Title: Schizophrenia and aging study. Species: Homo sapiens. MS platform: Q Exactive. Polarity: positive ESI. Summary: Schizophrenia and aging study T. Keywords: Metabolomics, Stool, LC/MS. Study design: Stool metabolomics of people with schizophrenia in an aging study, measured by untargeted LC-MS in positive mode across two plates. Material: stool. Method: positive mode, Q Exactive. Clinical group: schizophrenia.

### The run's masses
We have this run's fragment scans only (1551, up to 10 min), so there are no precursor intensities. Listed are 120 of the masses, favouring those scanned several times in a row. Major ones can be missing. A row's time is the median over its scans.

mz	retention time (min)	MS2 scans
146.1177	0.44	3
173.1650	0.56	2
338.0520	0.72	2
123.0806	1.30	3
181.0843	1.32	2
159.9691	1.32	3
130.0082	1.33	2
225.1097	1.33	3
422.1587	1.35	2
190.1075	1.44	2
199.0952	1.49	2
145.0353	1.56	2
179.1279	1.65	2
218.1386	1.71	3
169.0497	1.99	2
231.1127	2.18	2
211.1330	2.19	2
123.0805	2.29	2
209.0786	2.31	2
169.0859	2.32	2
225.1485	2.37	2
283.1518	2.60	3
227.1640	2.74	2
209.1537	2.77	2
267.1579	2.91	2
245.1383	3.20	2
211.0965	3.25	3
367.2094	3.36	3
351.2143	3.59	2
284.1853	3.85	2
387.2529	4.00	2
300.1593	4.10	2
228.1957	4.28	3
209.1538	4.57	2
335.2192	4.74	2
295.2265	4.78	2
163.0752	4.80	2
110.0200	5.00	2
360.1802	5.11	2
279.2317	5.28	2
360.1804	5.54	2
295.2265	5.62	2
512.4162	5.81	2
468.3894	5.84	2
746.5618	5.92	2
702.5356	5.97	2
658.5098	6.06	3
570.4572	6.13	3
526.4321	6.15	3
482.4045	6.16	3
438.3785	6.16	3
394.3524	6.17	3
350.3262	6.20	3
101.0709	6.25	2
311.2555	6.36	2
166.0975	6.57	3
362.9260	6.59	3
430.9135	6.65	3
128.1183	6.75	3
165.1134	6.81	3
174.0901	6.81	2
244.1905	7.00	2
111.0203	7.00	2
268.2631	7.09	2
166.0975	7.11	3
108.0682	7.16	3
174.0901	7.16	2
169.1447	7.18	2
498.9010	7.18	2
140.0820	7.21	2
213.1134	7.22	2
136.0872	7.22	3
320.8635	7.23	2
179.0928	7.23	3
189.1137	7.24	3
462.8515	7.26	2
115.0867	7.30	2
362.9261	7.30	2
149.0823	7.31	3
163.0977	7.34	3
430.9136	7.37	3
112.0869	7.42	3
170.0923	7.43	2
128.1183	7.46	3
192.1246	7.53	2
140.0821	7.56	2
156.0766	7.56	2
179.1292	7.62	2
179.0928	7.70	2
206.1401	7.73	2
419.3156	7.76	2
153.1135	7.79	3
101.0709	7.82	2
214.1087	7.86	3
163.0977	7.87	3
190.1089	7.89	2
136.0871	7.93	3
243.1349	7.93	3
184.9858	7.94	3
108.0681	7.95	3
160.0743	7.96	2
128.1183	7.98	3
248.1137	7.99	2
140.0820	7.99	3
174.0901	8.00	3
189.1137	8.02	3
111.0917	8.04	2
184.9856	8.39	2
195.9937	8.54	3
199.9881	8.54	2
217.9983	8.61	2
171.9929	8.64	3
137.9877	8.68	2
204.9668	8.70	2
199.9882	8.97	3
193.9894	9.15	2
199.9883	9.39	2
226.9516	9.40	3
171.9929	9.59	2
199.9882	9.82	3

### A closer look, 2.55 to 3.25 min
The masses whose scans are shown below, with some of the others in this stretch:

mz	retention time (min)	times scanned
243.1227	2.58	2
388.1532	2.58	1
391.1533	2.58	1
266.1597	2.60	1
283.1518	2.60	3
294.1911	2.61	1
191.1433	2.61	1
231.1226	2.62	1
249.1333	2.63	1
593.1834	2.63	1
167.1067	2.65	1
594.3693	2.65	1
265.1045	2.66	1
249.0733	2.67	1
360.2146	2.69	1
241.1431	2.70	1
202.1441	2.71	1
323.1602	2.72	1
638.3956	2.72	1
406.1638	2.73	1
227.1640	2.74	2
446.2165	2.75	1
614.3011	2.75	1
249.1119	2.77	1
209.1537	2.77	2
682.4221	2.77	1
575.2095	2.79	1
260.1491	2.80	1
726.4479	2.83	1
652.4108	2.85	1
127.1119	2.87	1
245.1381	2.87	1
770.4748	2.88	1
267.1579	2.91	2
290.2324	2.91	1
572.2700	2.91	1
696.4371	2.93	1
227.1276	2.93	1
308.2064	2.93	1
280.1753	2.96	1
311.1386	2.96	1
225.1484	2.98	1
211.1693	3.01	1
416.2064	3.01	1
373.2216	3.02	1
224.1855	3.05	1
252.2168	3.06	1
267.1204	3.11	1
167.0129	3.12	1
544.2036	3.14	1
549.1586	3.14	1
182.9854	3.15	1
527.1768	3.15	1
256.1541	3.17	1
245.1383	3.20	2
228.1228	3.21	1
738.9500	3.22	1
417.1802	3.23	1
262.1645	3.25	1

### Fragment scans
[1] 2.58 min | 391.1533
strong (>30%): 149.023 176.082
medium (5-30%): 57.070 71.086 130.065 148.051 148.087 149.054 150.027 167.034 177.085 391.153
Small ions: 148.087 C8H10N3+, 130.065 C9H8N+, 71.086 C5H11+, 57.070 C4H9+.

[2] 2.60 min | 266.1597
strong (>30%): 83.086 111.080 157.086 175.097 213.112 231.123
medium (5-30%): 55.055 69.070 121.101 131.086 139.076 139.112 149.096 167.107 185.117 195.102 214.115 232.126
Tentatively the lipid MG 8:1;O2 (C11H20O6, [M+NH4]+).
Assigned peaks: m/z 231.123 C11H19O5+ (H2O + NH3 lost); m/z 213.112 C11H17O4+ (2 H2O + NH3 lost); m/z 195.102 C11H15O3+; m/z 185.117 C10H17O3+; m/z 175.097 C8H15O4+ (C3H9NO2 lost); m/z 167.107 C10H15O2+; m/z 157.086 C8H13O3+; m/z 149.096 C10H13O+; m/z 139.112 C9H15O+; m/z 139.076 C8H11O2+; m/z 131.086 C10H11+; m/z 121.101 C9H13+; m/z 111.080 C7H11O+; m/z 83.086 C6H11+; m/z 69.070 C5H9+; m/z 55.055 C4H7+

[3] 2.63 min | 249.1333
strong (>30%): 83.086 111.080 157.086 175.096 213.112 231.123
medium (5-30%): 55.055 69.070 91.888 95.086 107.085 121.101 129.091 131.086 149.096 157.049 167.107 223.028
Comes out with scan 2, and together they fit one molecule, C11H20O6, as [M+NH4]+ there and [M+H]+ here. Tentatively the lipid MG 8:1;O2 (C11H20O6, [M+H]+).
Assigned peaks: m/z 231.123 C11H19O5+ (H2O lost); m/z 213.112 C11H17O4+ (2 H2O lost); m/z 175.096 C8H15O4+ (C3H6O2 lost); m/z 167.107 C10H15O2+; m/z 157.086 C8H13O3+ (C3H8O3 lost); m/z 149.096 C10H13O+; m/z 131.086 C10H11+; m/z 129.091 C7H13O2+; m/z 121.101 C9H13+; m/z 111.080 C7H11O+; m/z 107.085 C8H11+; m/z 95.086 C7H11+; m/z 83.086 C6H11+; m/z 69.070 C5H9+; m/z 55.055 C4H7+

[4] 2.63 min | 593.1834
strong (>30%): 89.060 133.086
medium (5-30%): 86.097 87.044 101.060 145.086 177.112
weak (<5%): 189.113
Tentative composition C26H34NaO14+. Another ion of the same compound would help confirm this.
Assigned peaks: m/z 189.113 C9H17O4+; m/z 177.112 C8H17O4+; m/z 145.086 C7H13O3+; m/z 133.086 C6H13O3+; m/z 101.060 C5H9O2+; m/z 89.060 C4H9O2+; m/z 87.044 C4H7O2+

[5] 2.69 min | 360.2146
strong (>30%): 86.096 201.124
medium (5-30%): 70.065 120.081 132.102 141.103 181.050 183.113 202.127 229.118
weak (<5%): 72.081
Small ions: 141.103 C7H13N2O+, 132.102 C6H14NO2+, 120.081 C8H10N+, 86.096 C5H12N+, 70.065 C4H8N+.

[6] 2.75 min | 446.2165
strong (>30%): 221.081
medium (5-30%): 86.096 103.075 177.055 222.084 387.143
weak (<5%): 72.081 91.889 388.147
Tentative composition C24H32NO7+.
Assigned peaks: m/z 387.143 C21H23O7+ (C3H9N lost); m/z 221.081 C12H13O4+; m/z 177.055 C10H9O3+; m/z 103.075 C5H11O2+; m/z 86.096 C5H12N+; m/z 72.081 C4H10N+

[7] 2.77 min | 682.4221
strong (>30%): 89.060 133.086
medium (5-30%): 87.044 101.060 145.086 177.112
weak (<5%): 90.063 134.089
Likely formula C29H60O16 ([M+NH4]+, ion C29H64NO16+).
Possible structures for C29H60O16 [M+NH4]+ (probability): OCCOCCOCCOCCOCCOCCOCCOCC(O)COCCOCCOCCOCCOCCOCCO (in silico) 0.09; COC(O)COCCOCCOCCOCCOCCOCCOCCOCCOCCOCCOCCOCCOCCO 0.05; OCCOCCOCCOCCOCCOCCOCC(O)CC(O)COCCOCCOCCOCCOCCOCCO (in silico) 0.03; other 0.83
Assigned peaks: m/z 177.112 C8H17O4+; m/z 145.086 C7H13O3+; m/z 133.086 C6H13O3+; m/z 101.060 C5H9O2+; m/z 89.060 C4H9O2+; m/z 87.044 C4H7O2+

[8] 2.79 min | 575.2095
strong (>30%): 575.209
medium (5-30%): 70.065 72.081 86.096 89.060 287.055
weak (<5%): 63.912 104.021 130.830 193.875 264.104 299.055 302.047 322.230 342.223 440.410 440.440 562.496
Small ions: 89.060 C4H9O2+, 86.096 C5H12N+, 72.081 C4H10N+, 70.065 C4H8N+.

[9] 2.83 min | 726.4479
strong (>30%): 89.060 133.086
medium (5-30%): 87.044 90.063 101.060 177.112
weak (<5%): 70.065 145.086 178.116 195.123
Likely formula C31H64O17 ([M+NH4]+, ion C31H68NO17+). Likely class: Glycerolipids.
Possible structures for C31H64O17 [M+NH4]+ (probability): OCCOCCOCCOCCOCCOCCOCCOCC(O)COCCOCCOCCOCCOCCOCCOCCO (in silico) 0.07; OCCOCCOCCOCCOCCOCCOCCOCCOCC(O)COCCOCCOCCOCCOCCOCCO (in silico) 0.03; other 0.90
Assigned peaks: m/z 195.123 C8H19O5+; m/z 177.112 C8H17O4+; m/z 145.086 C7H13O3+; m/z 133.086 C6H13O3+; m/z 101.060 C5H9O2+; m/z 89.060 C4H9O2+; m/z 87.044 C4H7O2+

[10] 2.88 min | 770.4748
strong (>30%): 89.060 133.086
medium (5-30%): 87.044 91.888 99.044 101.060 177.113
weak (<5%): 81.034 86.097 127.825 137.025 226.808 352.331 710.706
Likely formula C33H68O18 ([M+NH4]+, ion C33H72NO18+).
Possible structures for C33H68O18 [M+NH4]+ (probability): OCCOCCOCCOCCOCCOCC(COCCOCCOCCOCCOCCO)OCCOCCOCCOCCOCCO 0.13; other 0.87
Assigned peaks: m/z 177.113 C8H17O4+; m/z 133.086 C6H13O3+; m/z 101.060 C5H9O2+; m/z 99.044 C5H7O2+; m/z 89.060 C4H9O2+; m/z 87.044 C4H7O2+; m/z 81.034 C5H5O+

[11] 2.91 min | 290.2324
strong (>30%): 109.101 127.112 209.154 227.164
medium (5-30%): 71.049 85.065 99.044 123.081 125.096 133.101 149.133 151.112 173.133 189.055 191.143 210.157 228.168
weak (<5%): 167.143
Likely formula C15H28O4 ([M+NH4]+, ion C15H32NO4+).
Assigned peaks: m/z 227.164 C13H23O3+; m/z 209.154 C13H21O2+; m/z 191.143 C13H19O+; m/z 173.133 C13H17+; m/z 151.112 C10H15O+; m/z 149.133 C11H17+; m/z 133.101 C10H13+; m/z 127.112 C8H15O+; m/z 125.096 C8H13O+; m/z 123.081 C8H11O+; m/z 109.101 C8H13+; m/z 99.044 C5H7O2+; m/z 85.065 C5H9O+; m/z 71.049 C4H7O+

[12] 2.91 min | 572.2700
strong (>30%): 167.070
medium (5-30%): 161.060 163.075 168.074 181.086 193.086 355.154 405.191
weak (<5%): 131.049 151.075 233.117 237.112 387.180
[M+NH4]+ of C27H38O12; a weak lead is Ssioriside, COc1cc(CC(CO)C(COC2OCC(O)C(O)C2O)Cc2cc(OC)c(O)c(OC)c2)cc(OC)c1O or something close to it. Likely class: Lignan glycosides.
Assigned peaks: m/z 405.191 C22H29O7+; m/z 237.112 C13H17O4+; m/z 233.117 C14H17O3+; m/z 193.086 C11H13O3+; m/z 181.086 C10H13O3+; m/z 167.070 C9H11O3+; m/z 163.075 C10H11O2+; m/z 161.060 C10H9O2+; m/z 151.075 C9H11O2+; m/z 131.049 C9H7O+

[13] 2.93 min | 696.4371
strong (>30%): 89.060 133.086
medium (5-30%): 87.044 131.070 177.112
[M+NH4]+ of C30H62O16, probably HO-PEG15-OH, OCCOCCOCCOCCOCCOCCOCCOCCOCCOCCOCCOCCOCCOCCOCCO.
Possible structures for C30H62O16 [M+NH4]+ (probability): HO-PEG15-OH, OCCOCCOCCOCCOCCOCCOCCOCCOCCOCCOCCOCCOCCOCCOCCO 0.88; other 0.12
Assigned peaks: m/z 177.112 C8H17O4+ (*CCOCCOCCOCCO); m/z 133.086 C6H13O3+ (*CCOCCOCCO); m/z 131.070 C6H11O3+; m/z 89.060 C4H9O2+ (*CCOCCO); m/z 87.044 C4H7O2+

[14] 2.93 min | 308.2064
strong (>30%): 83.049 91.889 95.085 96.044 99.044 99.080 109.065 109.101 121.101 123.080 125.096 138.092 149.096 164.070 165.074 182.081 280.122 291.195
Tentative composition C14H30NO6+. This scan alone may not settle the call.
Assigned peaks: m/z 164.070 C9H10NO2+; m/z 149.096 C10H13O+; m/z 138.092 C8H12NO+; m/z 125.096 C8H13O+; m/z 123.080 C8H11O+; m/z 121.101 C9H13+; m/z 109.101 C8H13+; m/z 109.065 C7H9O+; m/z 99.080 C6H11O+; m/z 99.044 C5H7O2+; m/z 96.044 C5H6NO+; m/z 95.085 C7H11+; m/z 83.049 C5H7O+

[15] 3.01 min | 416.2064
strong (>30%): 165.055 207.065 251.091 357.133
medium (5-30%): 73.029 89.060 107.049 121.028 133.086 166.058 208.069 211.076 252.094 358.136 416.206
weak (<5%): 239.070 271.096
Tentative composition C23H30NO6+.
Assigned peaks: m/z 416.206 C23H30NO6+ precursor; m/z 357.133 C20H21O6+ (C3H9N lost); m/z 271.096 C16H15O4+; m/z 251.091 C13H15O5+; m/z 239.070 C15H11O3+; m/z 211.076 C14H11O2+; m/z 207.065 C11H11O4+; m/z 165.055 C9H9O3+; m/z 121.028 C7H5O2+; m/z 107.049 C7H7O+; m/z 73.029 C3H5O2+

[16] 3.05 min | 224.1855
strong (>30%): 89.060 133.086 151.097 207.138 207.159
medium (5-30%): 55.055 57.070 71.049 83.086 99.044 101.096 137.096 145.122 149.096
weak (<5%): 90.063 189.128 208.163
[M+NH4]+ of C10H22O4, probably Triethylene glycol monobutyl ether, CCCCOCCOCCOCCO.
Possible structures for C10H22O4 [M+NH4]+ (probability): Triethylene glycol monobutyl ether, CCCCOCCOCCOCCO 0.88; other 0.12
Assigned peaks: m/z 207.159 C10H23O4+ (NH3 lost); m/z 151.097 C6H15O4+ (*OCCOCCOCCO); m/z 145.122 C8H17O2+ (*CCOCCOCCCC); m/z 101.096 C6H13O+ (*CCOCCCC); m/z 99.044 C5H7O2+; m/z 89.060 C4H9O2+ (*CCOCCO); m/z 83.086 C6H11+; m/z 71.049 C4H7O+; m/z 57.070 C4H9+ (*CCCC); m/z 55.055 C4H7+

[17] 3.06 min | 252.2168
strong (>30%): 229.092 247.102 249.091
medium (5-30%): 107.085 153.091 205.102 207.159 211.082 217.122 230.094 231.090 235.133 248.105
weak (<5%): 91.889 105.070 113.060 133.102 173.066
No confident match or formula.

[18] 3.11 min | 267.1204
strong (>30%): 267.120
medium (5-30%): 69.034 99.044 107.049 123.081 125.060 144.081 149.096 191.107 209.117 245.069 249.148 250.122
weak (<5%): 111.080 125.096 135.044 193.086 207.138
Likely formula C12H20O5 ([M+Na]+, ion C12H20NaO5+).
Assigned peaks: m/z 267.120 C12H20NaO5+ precursor; m/z 209.117 C12H17O3+; m/z 193.086 C11H13O3+; m/z 191.107 C12H15O2+; m/z 149.096 C10H13O+; m/z 135.044 C8H7O2+; m/z 125.096 C8H13O+; m/z 125.060 C7H9O2+; m/z 123.081 C8H11O+; m/z 111.080 C7H11O+; m/z 107.049 C7H7O+; m/z 99.044 C5H7O2+; m/z 69.034 C4H5O+

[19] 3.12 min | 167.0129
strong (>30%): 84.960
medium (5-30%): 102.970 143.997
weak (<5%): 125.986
Reads as inorganic or metal-containing ion.

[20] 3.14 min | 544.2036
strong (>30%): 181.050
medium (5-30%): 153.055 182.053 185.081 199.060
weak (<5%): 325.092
[M+NH4]+ of C24H30O13; a weak lead is COc1cc(C(=O)OCC2OC(Oc3cc(OC)c(OC)c(OC)c3)C(O)C(O)C2O)cc(OC)c1O or something close to it.
Possible structures for C24H30O13 [M+NH4]+ (probability): COc1cc(C(=O)OCC2OC(Oc3cc(OC)c(OC)c(OC)c3)C(O)C(O)C2O)cc(OC)c1O 0.38; other 0.62
Assigned peaks: m/z 325.092 C15H17O8+; m/z 199.060 C9H11O5+; m/z 185.081 C9H13O4+; m/z 181.050 C9H9O4+; m/z 153.055 C8H9O3+

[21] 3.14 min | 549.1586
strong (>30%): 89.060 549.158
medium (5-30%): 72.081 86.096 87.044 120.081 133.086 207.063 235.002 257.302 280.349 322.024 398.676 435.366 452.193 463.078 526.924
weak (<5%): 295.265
Elutes with scan 20, and together they fit one molecule, C24H30O13, as [M+NH4]+ there and [M+Na]+ here. From this scan alone: Small ions: 133.086 C6H13O3+, 120.081 C8H10N+, 89.060 C4H9O2+, 87.044 C4H7O2+, 86.096 C5H12N+, 72.081 C4H10N+.

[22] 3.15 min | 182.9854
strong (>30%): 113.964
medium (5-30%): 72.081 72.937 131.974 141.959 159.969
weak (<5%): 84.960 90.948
Reads as inorganic or metal-containing ion.

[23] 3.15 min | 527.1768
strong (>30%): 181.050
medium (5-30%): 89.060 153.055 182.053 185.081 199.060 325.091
Appears at about the same time as scan 20, and together they fit one molecule, C24H30O13, as [M+NH4]+ there and [M+H]+ here. [M+H]+ of C24H30O13; a weak lead is COc1cc(C(=O)OCC2OC(Oc3cc(OC)c(OC)c(OC)c3)C(O)C(O)C2O)cc(OC)c1O or something close to it.
Possible structures for C24H30O13 [M+H]+ (probability): COc1cc(C(=O)OCC2OC(Oc3cc(OC)c(OC)c(OC)c3)C(O)C(O)C2O)cc(OC)c1O 0.12; COc1cc(OC)c(OC2OC(COC(=O)c3cc(OC)c(O)c(OC)c3)C(O)C(O)C2O)c(OC)c1 (in silico) 0.04; other 0.84
Assigned peaks: m/z 325.091 C15H17O8+; m/z 199.060 C9H11O5+; m/z 185.081 C9H13O4+; m/z 181.050 C9H9O4+; m/z 153.055 C8H9O3+; m/z 89.060 C4H9O2+

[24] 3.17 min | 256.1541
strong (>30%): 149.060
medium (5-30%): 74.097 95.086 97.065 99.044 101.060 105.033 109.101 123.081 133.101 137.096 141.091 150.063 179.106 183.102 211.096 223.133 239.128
Composition C13H22NO4+; not identified further. Some main peaks are unassigned, so the spectrum may be mixed.

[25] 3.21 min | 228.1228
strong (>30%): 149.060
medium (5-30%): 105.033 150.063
[M+NH4]+ of C11H14O4, probably 2-(2-Hydroxyethoxy)ethyl benzoate, O=C(OCCOCCO)c1ccccc1.
Possible structures for C11H14O4 [M+NH4]+ (probability): 2-(2-Hydroxyethoxy)ethyl benzoate, O=C(OCCOCCO)c1ccccc1 0.82; other 0.18
Assigned peaks: m/z 149.060 C9H9O2+ (*CCOC(=O)c1ccccc1); m/z 105.033 C7H5O+ benzoyl

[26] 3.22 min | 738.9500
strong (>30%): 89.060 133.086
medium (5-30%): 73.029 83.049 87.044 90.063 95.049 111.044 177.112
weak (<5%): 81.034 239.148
Small ions: 133.086 C6H13O3+, 111.044 C6H7O2+, 95.049 C6H7O+, 89.060 C4H9O2+, 87.044 C4H7O2+, 83.049 C5H7O+, 73.029 C3H5O2+.

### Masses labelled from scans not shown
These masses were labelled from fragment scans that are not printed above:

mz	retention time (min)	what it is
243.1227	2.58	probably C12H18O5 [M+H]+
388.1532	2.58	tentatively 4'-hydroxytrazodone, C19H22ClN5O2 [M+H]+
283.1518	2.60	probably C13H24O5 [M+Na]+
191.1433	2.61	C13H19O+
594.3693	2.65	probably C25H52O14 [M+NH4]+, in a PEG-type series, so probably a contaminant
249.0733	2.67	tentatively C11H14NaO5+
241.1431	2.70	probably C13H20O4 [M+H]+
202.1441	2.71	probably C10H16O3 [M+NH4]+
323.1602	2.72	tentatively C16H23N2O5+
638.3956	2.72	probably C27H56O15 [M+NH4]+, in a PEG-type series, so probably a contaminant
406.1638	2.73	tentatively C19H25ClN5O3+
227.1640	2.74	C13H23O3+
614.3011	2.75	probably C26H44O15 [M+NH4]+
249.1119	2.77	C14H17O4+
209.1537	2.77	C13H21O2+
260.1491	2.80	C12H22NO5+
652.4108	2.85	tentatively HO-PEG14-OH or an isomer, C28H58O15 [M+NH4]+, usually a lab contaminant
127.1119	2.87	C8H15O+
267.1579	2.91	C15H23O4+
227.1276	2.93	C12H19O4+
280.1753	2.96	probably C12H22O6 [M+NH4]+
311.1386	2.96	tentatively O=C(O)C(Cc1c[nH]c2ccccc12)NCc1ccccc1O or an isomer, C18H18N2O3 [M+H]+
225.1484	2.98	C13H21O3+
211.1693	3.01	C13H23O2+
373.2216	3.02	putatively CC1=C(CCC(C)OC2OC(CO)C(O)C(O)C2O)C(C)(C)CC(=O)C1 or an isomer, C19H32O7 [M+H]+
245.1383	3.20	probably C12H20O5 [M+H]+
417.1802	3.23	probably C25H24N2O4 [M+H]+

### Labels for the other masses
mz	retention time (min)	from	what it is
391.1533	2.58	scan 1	unlabelled
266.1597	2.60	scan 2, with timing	probably [M+NH4]+ of the molecule that gives 249.1333 (tentatively MG 8:1;O2)
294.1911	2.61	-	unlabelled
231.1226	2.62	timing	probably [M+H-H2O]+ of the molecule that gives 249.1333 (tentatively MG 8:1;O2)
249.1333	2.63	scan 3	tentatively MG 8:1;O2, C11H20O6 [M+H]+
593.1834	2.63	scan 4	tentatively C26H34NaO14+
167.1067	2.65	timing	probably [M+H-H2O]+ of the molecule that gives 202.1441 (C10H16O3)
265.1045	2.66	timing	probably [M+Na]+ of the molecule that gives 243.1227 (C12H18O5)
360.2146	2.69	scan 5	unlabelled
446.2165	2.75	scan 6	tentatively C24H32NO7+
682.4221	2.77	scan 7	probably C29H60O16 [M+NH4]+, in a PEG-type series, so probably a contaminant
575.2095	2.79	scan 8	unlabelled
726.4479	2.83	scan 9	probably C31H64O17 [M+NH4]+, in a PEG-type series, so probably a contaminant
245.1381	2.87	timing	probably [M+H-H2O]+ of the molecule that gives 280.1753 (C12H22O6)
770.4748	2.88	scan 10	probably C33H68O18 [M+NH4]+, in a PEG-type series, so probably a contaminant
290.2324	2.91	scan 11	probably C15H28O4 [M+NH4]+
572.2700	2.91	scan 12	tentatively Ssioriside or an isomer, C27H38O12 [M+NH4]+
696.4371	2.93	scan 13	likely HO-PEG15-OH, C30H62O16 [M+NH4]+, usually a lab contaminant
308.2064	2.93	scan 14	tentatively C14H30NO6+
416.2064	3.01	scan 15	tentatively C23H30NO6+
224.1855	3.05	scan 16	likely Triethylene glycol monobutyl ether, C10H22O4 [M+NH4]+, usually a lab contaminant
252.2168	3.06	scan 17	unlabelled
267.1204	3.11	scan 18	probably C12H20O5 [M+Na]+
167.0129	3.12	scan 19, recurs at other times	probably an inorganic or metal-containing ion (perhaps background, or a peak's tail)
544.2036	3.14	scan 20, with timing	probably [M+NH4]+ of the molecule that gives 527.1768 (C24H30O13)
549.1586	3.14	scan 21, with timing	probably [M+Na]+ of the molecule that gives 527.1768 (C24H30O13)
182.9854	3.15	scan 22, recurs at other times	probably an inorganic or metal-containing ion (perhaps background, or a peak's tail)
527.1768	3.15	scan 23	tentatively COc1cc(C(=O)OCC2OC(Oc3cc(OC)c(OC)c(OC)c3)C(O)C(O)C2O)cc(OC)c1O or an isomer, C24H30O13 [M+H]+
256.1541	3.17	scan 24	probably C13H22NO4+ (the spectrum may be mixed)
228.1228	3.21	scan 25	likely 2-(2-Hydroxyethoxy)ethyl benzoate, C11H14O4 [M+NH4]+, usually a lab contaminant
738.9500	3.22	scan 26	unlabelled
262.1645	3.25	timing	probably [M+NH4]+ of the molecule that gives 245.1383 (C12H20O5)

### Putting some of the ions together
- At 2.58 min, 2 masses probably come from one molecule, C12H18O5: 243.1227 [M+H]+ and 265.1045 [M+Na]+.
- At 2.63 min, 3 masses probably come from one molecule, tentatively MG 8:1;O2 (C11H20O6): 249.1333 [M+H]+, 266.1597 [M+NH4]+ and 231.1226 [M+H-H2O]+.
- At 2.71 min, 2 masses probably come from one molecule, C10H16O3: 202.1441 [M+NH4]+ and 167.1067 [M+H-H2O]+.
- At 2.96 min, 2 masses probably come from one molecule, C12H22O6: 280.1753 [M+NH4]+ and 245.1381 [M+H-H2O]+.
- At 3.15 min, 3 masses probably come from one molecule, tentatively COc1cc(C(=O)OCC2OC(Oc3cc(OC)c(OC)c(OC)c3)C(O)C(O)C2O)cc(OC)c1O or an isomer (C24H30O13): 527.1768 [M+H]+, 549.1586 [M+Na]+ and 544.2036 [M+NH4]+.
- At 3.20 min, 2 masses probably come from one molecule, C12H20O5: 245.1383 [M+H]+ and 262.1645 [M+NH4]+.